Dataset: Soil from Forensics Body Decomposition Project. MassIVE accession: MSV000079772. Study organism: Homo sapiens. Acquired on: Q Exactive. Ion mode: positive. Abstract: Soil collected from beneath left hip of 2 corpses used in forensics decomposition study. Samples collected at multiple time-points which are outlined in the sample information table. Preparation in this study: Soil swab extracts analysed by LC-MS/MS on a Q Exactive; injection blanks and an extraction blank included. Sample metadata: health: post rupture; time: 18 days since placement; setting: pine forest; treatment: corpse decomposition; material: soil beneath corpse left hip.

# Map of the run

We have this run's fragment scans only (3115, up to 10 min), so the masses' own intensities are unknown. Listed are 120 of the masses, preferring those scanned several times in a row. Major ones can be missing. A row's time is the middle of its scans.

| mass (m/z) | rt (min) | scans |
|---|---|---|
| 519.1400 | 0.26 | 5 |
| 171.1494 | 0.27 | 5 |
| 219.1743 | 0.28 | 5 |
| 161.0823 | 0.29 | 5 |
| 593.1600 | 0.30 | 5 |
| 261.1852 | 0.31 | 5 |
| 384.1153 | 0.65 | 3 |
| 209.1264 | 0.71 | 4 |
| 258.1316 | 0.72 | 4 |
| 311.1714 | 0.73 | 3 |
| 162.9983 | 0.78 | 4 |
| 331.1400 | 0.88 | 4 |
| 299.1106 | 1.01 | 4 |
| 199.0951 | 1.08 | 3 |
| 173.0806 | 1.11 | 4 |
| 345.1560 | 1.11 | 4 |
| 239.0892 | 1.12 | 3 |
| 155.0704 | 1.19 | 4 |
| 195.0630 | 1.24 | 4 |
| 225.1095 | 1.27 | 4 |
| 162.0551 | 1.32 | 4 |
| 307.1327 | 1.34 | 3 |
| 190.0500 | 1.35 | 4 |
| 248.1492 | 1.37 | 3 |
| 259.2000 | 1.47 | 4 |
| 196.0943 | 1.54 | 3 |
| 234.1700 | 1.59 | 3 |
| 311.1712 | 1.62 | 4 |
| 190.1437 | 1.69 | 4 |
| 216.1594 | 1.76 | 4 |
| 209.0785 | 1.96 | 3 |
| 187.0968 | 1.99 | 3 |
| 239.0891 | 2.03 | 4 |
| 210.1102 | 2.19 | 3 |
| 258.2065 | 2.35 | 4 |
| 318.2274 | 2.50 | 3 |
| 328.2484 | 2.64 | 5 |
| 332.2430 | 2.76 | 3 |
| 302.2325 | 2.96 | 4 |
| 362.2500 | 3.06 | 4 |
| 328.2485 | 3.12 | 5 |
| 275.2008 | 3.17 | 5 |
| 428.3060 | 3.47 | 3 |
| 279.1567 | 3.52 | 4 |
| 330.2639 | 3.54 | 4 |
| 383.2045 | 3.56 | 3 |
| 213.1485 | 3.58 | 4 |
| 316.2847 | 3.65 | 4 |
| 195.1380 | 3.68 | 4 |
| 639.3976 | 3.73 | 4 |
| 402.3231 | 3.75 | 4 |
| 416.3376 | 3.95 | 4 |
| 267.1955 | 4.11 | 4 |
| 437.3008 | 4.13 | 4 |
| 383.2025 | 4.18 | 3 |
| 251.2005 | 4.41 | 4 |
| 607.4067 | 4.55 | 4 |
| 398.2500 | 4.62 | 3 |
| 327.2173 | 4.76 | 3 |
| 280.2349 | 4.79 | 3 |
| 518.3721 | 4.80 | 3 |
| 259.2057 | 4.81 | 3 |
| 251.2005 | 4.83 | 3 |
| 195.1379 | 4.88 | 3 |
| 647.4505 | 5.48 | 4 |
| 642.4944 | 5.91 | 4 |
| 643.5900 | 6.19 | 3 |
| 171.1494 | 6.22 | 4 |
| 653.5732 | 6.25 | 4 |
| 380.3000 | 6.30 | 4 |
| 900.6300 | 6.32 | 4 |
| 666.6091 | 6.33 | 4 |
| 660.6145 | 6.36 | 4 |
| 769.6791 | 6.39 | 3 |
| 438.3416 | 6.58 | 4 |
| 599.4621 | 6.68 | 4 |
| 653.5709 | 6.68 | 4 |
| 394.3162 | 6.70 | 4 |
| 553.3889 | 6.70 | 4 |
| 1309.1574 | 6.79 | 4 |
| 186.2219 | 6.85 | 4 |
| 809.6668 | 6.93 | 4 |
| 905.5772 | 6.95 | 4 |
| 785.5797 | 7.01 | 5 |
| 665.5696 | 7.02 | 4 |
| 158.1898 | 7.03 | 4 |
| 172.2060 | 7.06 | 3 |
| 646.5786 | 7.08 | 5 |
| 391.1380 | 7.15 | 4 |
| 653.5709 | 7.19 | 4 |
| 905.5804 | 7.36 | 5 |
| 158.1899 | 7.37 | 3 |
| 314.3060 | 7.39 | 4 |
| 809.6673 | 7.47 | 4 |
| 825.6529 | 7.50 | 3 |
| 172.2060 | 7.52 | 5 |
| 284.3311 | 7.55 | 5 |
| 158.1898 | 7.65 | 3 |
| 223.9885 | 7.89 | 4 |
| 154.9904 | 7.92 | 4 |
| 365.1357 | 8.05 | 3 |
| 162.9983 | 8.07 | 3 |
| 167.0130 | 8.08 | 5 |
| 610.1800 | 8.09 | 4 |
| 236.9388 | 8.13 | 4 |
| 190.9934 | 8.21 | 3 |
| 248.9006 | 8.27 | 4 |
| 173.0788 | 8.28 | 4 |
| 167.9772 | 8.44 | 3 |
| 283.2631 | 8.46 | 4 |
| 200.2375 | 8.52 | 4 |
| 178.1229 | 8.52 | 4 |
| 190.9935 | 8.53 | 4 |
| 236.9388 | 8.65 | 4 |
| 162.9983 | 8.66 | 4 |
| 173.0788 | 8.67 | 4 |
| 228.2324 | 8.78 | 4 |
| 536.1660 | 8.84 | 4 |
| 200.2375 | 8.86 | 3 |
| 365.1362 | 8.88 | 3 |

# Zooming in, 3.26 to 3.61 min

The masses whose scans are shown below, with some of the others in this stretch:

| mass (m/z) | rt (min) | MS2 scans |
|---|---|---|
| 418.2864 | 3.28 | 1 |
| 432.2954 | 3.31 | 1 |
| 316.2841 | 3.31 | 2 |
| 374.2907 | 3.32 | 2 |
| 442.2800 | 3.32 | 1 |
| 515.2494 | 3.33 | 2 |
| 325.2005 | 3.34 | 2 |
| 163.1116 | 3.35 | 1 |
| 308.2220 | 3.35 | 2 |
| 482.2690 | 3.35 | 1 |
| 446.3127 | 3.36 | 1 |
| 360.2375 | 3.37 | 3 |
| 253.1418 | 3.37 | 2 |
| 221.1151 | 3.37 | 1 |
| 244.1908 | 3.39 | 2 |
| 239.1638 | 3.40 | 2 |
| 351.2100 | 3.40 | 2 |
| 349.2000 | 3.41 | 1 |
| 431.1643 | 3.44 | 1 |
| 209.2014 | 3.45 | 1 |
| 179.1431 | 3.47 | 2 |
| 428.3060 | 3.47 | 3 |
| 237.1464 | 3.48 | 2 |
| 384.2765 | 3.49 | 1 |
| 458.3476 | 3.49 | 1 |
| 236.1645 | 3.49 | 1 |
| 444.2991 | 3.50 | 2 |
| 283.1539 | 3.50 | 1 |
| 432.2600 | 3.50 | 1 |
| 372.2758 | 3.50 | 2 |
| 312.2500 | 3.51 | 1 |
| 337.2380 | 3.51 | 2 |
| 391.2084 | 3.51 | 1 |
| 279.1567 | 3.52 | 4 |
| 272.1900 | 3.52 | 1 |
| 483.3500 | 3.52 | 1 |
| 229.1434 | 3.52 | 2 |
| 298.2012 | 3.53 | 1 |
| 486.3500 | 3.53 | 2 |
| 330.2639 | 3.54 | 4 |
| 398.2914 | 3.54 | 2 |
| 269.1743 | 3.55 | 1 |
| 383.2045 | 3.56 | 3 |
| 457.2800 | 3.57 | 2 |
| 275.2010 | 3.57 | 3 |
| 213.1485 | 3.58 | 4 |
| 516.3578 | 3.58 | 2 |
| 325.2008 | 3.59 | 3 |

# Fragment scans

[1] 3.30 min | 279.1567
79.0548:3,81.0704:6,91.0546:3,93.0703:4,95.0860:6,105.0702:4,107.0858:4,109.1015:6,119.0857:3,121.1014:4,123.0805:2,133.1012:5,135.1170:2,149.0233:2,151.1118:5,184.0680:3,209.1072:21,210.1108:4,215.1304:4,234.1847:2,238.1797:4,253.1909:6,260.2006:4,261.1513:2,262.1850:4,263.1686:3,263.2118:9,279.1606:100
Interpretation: By mass alone: 151.1118 C10H15O+, 123.0805 C8H11O+, 109.1015 C8H13+, 107.0858 C8H11+, 95.0860 C7H11+, 93.0703 C7H9+, 81.0704 C6H9+, 79.0548 C6H7+. Formula: undetermined. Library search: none.

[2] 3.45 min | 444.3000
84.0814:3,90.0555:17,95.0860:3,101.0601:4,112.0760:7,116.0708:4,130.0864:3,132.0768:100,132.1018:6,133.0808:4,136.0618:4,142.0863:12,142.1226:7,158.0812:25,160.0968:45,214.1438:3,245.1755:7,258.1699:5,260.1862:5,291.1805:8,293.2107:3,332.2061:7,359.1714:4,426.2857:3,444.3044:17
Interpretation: By mass alone: 158.0812 C7H12NO3+, 142.0863 C7H12NO2+, 112.0760 C6H10NO+, 90.0555 C3H8NO2+. Formula: undetermined. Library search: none.

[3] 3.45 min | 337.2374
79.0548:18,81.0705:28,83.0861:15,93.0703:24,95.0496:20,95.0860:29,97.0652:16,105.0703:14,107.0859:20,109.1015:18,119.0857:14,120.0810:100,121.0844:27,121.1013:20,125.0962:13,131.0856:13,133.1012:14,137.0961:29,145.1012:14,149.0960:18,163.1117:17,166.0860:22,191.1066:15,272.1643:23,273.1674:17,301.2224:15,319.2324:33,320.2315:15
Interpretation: By mass alone: 145.1012 C11H13+, 137.0961 C9H13O+, 131.0856 C10H11+, 120.0810 C8H10N+, 119.0857 C9H11+, 109.1015 C8H13+, 107.0859 C8H11+, 105.0703 C8H9+, 97.0652 C6H9O+, 95.0860 C7H11+, 95.0496 C6H7O+, 93.0703 C7H9+, 83.0861 C6H11+, 81.0705 C6H9+, 79.0548 C6H7+. Possible markers: 120.0810 (phenylalanine immonium). Formula: undetermined. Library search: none.

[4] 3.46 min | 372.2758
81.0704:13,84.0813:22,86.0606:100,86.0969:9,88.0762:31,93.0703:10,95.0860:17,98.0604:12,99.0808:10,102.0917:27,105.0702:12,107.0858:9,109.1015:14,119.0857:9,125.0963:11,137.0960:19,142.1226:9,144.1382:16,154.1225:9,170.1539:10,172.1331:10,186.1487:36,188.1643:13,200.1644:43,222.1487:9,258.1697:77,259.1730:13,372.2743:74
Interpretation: Tentative composition C20H38NO5+. A better scan would help confirm this.
Peak formulas, by exact mass:
81.0704 C6H9+
84.0813 C5H10N+
86.0606 C4H8NO+
86.0969 C5H12N+
88.0762 C4H10NO+
93.0703 C7H9+
95.0860 C7H11+
98.0604 C5H8NO+
99.0808 C6H11O+
102.0917 C5H12NO+
105.0702 C8H9+
107.0858 C8H11+
109.1015 C8H13+
119.0857 C9H11+
137.0960 C9H13O+
142.1226 C8H16NO+
144.1382 C8H18NO+
154.1225 C9H16NO+
170.1539 C10H20NO+
172.1331 C9H18NO2+
186.1487 C10H20NO2+
188.1643 C10H22NO2+
200.1644 C11H22NO2+
258.1697 C13H24NO4+
372.2743 precursor

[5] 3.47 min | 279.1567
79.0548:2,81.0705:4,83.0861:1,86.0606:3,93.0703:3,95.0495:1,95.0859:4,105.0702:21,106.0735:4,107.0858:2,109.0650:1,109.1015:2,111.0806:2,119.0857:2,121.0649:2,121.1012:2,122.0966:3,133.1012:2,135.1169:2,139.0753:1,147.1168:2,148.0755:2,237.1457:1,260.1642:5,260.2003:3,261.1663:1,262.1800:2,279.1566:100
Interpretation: By mass alone: 122.0966 C8H12N+, 111.0806 C7H11O+, 109.1015 C8H13+, 109.0650 C7H9O+, 107.0858 C8H11+, 95.0859 C7H11+, 95.0495 C6H7O+, 93.0703 C7H9+, 86.0606 C4H8NO+, 83.0861 C6H11+, 81.0705 C6H9+, 79.0548 C6H7+. Formula: undetermined. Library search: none.

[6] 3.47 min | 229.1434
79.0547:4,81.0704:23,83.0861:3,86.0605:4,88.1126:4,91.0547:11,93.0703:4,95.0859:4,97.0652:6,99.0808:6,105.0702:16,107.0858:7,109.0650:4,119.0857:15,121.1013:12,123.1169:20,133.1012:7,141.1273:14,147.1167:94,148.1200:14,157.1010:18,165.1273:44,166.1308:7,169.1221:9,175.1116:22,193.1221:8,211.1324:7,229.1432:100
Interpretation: Tentative: FA 12:2;O2 (C12H20O4, [M+H]+). (fatty acid).
Peak formulas, by exact mass:
79.0547 C6H7+
81.0704 C6H9+
83.0861 C6H11+
91.0547 C7H7+
93.0703 C7H9+
95.0859 C7H11+
97.0652 C6H9O+
99.0808 C6H11O+
105.0702 C8H9+
107.0858 C8H11+
109.0650 C7H9O+
119.0857 C9H11+
123.1169 C9H15+
147.1167 C11H15+
157.1010 C12H13+
165.1273 C11H17O+ (CH2O2 + H2O lost)
175.1116 C12H15O+ (3 H2O lost)
193.1221 C12H17O2+ (2 H2O lost)
229.1432 precursor

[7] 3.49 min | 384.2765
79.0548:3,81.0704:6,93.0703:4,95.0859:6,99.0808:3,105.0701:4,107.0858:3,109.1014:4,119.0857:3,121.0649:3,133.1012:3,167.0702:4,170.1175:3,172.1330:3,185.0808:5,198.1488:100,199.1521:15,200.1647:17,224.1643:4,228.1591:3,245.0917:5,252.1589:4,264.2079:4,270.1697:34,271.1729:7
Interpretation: By mass alone: 95.0859 C7H11+, 81.0704 C6H9+. Formula: undetermined. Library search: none.

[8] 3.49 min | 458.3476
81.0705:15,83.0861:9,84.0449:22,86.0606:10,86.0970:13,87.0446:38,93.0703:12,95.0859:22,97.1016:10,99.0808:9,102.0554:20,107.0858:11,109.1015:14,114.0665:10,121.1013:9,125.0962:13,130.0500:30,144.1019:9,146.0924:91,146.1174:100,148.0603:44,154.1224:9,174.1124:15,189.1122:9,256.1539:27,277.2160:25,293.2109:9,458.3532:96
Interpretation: By mass alone: 146.0924 C5H12N3O2+, 144.1019 C7H14NO2+, 130.0500 C5H8NO3+, 114.0665 C4H8N3O+, 109.1015 C8H13+, 107.0858 C8H11+, 102.0554 C4H8NO2+, 99.0808 C6H11O+, 97.1016 C7H13+, 95.0859 C7H11+, 93.0703 C7H9+, 87.0446 C4H7O2+, 86.0970 C5H12N+, 86.0606 C4H8NO+, 84.0449 C4H6NO+, 83.0861 C6H11+, 81.0705 C6H9+. Possible markers: 84.0449 (glutamate or glutamine fragment). Formula: undetermined. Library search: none.

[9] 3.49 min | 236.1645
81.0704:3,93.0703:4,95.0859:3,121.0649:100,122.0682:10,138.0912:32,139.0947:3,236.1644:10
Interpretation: Likely formula C14H21NO2 ([M+H]+, ion C14H22NO2+). Likely class: Phenols.
Peak formulas, by exact mass:
93.0703 C7H9+
121.0649 C8H9O+
138.0912 C8H12NO+ (C6H10O lost)
236.1644 precursor

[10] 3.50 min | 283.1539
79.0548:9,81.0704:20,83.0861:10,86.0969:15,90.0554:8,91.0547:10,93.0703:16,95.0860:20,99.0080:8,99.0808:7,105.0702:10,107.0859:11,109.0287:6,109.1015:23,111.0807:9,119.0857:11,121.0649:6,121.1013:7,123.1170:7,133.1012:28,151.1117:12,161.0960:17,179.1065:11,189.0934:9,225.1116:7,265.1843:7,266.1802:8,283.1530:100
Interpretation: Neutral losses: C5H8O4 to 151.1117. By mass alone: 123.1170 C9H15+, 121.0649 C8H9O+, 119.0857 C9H11+, 111.0807 C7H11O+, 109.1015 C8H13+, 109.0287 C6H5O2+, 107.0859 C8H11+, 105.0702 C8H9+, 99.0808 C6H11O+, 99.0080 C4H3O3+, 95.0860 C7H11+, 93.0703 C7H9+, 91.0547 C7H7+, 90.0554 C3H8NO2+, 86.0969 C5H12N+, 83.0861 C6H11+, 81.0704 C6H9+, 79.0548 C6H7+. Possible markers: 91.0547 (benzyl or tropylium), 86.0969 (leucine or isoleucine immonium). Formula: undetermined. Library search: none.

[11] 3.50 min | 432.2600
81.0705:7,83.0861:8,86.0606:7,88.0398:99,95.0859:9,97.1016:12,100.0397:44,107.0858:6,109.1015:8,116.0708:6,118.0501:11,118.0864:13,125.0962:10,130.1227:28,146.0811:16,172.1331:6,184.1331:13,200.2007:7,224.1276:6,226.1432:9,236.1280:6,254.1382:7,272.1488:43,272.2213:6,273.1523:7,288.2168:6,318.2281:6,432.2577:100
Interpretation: Formula candidates: C21H38NO8+, score 0.60. Under C21H38NO8+: assigned product ions: 318.2281 C16H32NO5+, 288.2168 C15H30NO4+, 272.1488 C13H22NO5+, 254.1382 C13H20NO4+, 236.1280 C13H18NO3+, 224.1276 C12H18NO3+, 200.2007 C12H26NO+, 184.1331 C10H18NO2+, 172.1331 C9H18NO2+, 109.1015 C8H13+, 107.0858 C8H11+, 97.1016 C7H13+, 95.0859 C7H11+, 83.0861 C6H11+, 81.0705 C6H9+. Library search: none.

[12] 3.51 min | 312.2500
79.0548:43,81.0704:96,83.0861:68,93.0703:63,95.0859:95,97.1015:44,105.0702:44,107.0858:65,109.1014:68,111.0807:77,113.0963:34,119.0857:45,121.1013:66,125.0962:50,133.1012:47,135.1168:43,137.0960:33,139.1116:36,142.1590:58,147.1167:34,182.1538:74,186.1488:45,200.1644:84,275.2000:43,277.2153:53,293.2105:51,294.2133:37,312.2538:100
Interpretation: By mass alone: 142.1590 C9H20N+, 111.0807 C7H11O+, 109.1014 C8H13+, 107.0858 C8H11+, 105.0702 C8H9+, 97.1015 C7H13+, 95.0859 C7H11+, 93.0703 C7H9+, 83.0861 C6H11+, 81.0704 C6H9+, 79.0548 C6H7+. Formula: undetermined. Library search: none.

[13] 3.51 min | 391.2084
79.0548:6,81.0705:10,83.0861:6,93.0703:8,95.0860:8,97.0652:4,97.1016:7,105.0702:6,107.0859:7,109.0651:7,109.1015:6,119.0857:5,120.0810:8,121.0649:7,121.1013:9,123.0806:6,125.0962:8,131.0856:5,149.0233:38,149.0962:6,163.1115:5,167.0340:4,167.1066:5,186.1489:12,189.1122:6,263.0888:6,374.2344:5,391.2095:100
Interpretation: By mass alone: 149.0962 C10H13O+, 131.0856 C10H11+, 123.0806 C8H11O+, 121.0649 C8H9O+, 120.0810 C8H10N+, 119.0857 C9H11+, 109.1015 C8H13+, 109.0651 C7H9O+, 107.0859 C8H11+, 105.0702 C8H9+, 97.1016 C7H13+, 97.0652 C6H9O+, 95.0860 C7H11+, 93.0703 C7H9+, 83.0861 C6H11+, 81.0705 C6H9+, 79.0548 C6H7+. Possible markers: 120.0810 (phenylalanine immonium). Formula candidates: C18H35N2O3S2+, score 0.26. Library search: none.

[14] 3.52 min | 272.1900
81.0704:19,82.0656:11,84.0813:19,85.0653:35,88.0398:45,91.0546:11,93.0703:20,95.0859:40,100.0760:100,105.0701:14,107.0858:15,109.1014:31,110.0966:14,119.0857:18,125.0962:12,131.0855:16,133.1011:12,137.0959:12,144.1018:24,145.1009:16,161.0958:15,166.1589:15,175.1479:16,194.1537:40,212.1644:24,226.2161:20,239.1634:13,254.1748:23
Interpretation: By mass alone: 166.1589 C11H20N+, 110.0966 C7H12N+, 109.1014 C8H13+, 107.0858 C8H11+, 95.0859 C7H11+, 93.0703 C7H9+, 84.0813 C5H10N+, 82.0656 C5H8N+, 81.0704 C6H9+. Possible markers: 84.0813 (lysine or pipecolate immonium). Formula: undetermined. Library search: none.

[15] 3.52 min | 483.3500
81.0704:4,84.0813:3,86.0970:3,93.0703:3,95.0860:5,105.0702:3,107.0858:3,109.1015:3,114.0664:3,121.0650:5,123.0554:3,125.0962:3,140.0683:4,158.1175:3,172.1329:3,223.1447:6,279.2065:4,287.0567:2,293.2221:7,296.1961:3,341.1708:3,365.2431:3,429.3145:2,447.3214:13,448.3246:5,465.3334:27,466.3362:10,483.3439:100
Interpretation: By mass alone: 123.0554 C6H7N2O+, 121.0650 C8H9O+, 114.0664 C4H8N3O+, 109.1015 C8H13+, 107.0858 C8H11+, 105.0702 C8H9+, 95.0860 C7H11+, 93.0703 C7H9+, 86.0970 C5H12N+, 84.0813 C5H10N+, 81.0704 C6H9+. Formula: undetermined. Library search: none.

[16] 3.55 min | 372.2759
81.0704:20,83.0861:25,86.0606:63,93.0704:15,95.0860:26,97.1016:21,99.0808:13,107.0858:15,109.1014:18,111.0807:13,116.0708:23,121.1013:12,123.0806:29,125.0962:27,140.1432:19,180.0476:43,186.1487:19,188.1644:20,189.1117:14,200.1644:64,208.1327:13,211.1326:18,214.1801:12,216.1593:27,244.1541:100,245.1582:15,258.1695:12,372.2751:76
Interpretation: Tentative composition C20H38NO5+.
Peak formulas, by exact mass:
81.0704 C6H9+
83.0861 C6H11+
86.0606 C4H8NO+
93.0704 C7H9+
95.0860 C7H11+
97.1016 C7H13+
99.0808 C6H11O+
107.0858 C8H11+
109.1014 C8H13+
111.0807 C7H11O+
116.0708 C5H10NO2+
123.0806 C8H11O+
140.1432 C9H18N+
186.1487 C10H20NO2+
188.1644 C10H22NO2+
189.1117 C9H17O4+
200.1644 C11H22NO2+
211.1326 C12H19O3+
214.1801 C12H24NO2+
216.1593 C11H22NO3+
244.1541 C12H22NO4+
258.1695 C13H24NO4+
372.2751 precursor

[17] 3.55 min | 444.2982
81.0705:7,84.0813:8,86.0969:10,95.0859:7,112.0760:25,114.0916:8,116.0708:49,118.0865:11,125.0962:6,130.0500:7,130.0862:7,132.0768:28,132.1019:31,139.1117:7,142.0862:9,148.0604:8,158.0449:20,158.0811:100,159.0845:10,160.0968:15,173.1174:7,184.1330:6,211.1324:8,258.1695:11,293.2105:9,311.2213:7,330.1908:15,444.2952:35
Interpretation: By mass alone: 173.1174 C9H17O3+, 142.0862 C7H12NO2+, 139.1117 C9H15O+, 132.1019 C6H14NO2+, 130.0862 C6H12NO2+, 130.0500 C5H8NO3+, 118.0865 C5H12NO2+, 116.0708 C5H10NO2+, 114.0916 C6H12NO+, 112.0760 C6H10NO+, 95.0859 C7H11+, 86.0969 C5H12N+, 84.0813 C5H10N+, 81.0705 C6H9+. Formula: undetermined. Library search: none.

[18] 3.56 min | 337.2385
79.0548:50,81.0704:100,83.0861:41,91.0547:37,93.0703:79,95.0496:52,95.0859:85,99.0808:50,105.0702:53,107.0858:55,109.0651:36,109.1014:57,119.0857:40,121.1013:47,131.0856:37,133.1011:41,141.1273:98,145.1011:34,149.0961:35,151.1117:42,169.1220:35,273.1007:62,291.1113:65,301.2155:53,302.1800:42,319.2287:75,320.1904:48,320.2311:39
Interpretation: Level 4: C20H33O4+.
Peak formulas, by exact mass:
79.0548 C6H7+
81.0704 C6H9+
83.0861 C6H11+
91.0547 C7H7+
93.0703 C7H9+
95.0496 C6H7O+
95.0859 C7H11+
99.0808 C6H11O+
105.0702 C8H9+
107.0858 C8H11+
109.0651 C7H9O+
109.1014 C8H13+
119.0857 C9H11+
131.0856 C10H11+
141.1273 C9H17O+
145.1011 C11H13+
149.0961 C10H13O+
151.1117 C10H15O+
169.1220 C10H17O2+
301.2155 C20H29O2+ (2 H2O lost)
319.2287 C20H31O3+ (H2O lost)

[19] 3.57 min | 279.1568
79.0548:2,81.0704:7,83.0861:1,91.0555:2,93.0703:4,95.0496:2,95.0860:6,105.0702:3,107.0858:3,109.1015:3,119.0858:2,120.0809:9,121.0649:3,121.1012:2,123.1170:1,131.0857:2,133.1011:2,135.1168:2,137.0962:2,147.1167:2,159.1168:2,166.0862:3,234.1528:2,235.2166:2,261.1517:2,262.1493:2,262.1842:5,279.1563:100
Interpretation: By mass alone: 137.0962 C9H13O+, 123.1170 C9H15+, 120.0809 C8H10N+, 109.1015 C8H13+, 107.0858 C8H11+, 95.0860 C7H11+, 95.0496 C6H7O+, 93.0703 C7H9+, 83.0861 C6H11+, 81.0704 C6H9+, 79.0548 C6H7+. Possible markers: 120.0809 (phenylalanine immonium). Formula: undetermined. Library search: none.

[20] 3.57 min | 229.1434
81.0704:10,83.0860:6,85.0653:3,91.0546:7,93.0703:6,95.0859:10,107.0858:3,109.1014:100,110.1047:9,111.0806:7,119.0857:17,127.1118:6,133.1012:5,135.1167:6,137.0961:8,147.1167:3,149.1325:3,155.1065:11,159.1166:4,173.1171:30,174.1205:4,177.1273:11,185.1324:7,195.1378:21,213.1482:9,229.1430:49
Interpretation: Likely formula C12H20O4 ([M+H]+, ion C12H21O4+).
Peak formulas, by exact mass:
81.0704 C6H9+
83.0860 C6H11+
91.0546 C7H7+
93.0703 C7H9+
95.0859 C7H11+
109.1014 C8H13+
111.0806 C7H11O+
119.0857 C9H11+
127.1118 C8H15O+
137.0961 C9H13O+ (C3H8O3 lost)
155.1065 C9H15O2+ (C3H6O2 lost)
173.1171 C9H17O3+ (C3H4O lost)
229.1430 precursor

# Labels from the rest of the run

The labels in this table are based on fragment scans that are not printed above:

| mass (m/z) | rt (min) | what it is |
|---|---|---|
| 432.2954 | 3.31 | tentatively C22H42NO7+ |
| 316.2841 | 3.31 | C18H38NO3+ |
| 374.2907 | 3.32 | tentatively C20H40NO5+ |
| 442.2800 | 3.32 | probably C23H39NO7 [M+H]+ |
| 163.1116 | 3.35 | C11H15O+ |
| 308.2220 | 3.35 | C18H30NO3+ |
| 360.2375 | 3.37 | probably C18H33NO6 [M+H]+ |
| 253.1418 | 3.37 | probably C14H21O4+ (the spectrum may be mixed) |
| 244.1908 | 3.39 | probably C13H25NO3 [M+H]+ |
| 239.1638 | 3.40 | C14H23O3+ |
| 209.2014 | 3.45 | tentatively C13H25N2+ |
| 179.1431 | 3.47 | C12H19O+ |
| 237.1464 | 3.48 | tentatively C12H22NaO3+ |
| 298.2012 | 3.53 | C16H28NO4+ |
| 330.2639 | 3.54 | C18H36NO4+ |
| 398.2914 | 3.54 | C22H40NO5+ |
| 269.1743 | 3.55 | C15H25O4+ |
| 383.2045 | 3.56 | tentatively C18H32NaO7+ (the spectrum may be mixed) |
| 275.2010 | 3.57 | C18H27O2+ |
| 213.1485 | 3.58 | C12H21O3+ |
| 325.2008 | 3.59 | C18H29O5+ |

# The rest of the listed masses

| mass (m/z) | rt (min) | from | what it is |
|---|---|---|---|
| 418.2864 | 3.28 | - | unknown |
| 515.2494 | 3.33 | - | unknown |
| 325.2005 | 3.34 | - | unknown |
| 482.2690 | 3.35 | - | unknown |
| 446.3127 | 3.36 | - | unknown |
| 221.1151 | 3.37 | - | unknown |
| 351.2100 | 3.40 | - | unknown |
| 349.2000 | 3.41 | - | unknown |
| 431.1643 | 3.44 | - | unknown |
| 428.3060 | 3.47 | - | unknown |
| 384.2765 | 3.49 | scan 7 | unknown |
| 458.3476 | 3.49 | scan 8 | unknown |
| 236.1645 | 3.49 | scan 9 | probably C14H21NO2 [M+H]+ |
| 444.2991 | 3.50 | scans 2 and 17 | unknown |
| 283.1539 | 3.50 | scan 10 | unknown |
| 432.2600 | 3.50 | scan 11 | unknown |
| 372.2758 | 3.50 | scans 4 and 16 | tentatively C20H38NO5+ |
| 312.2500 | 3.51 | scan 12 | unknown |
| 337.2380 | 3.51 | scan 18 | C20H33O4+ |
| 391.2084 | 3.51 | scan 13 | unknown |
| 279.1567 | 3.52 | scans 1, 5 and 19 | unknown |
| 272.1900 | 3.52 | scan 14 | unknown |
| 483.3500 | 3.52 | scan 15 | unknown |
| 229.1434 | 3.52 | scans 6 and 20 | tentatively FA 12:2;O2 or an isomer, C12H20O4 [M+H]+ |
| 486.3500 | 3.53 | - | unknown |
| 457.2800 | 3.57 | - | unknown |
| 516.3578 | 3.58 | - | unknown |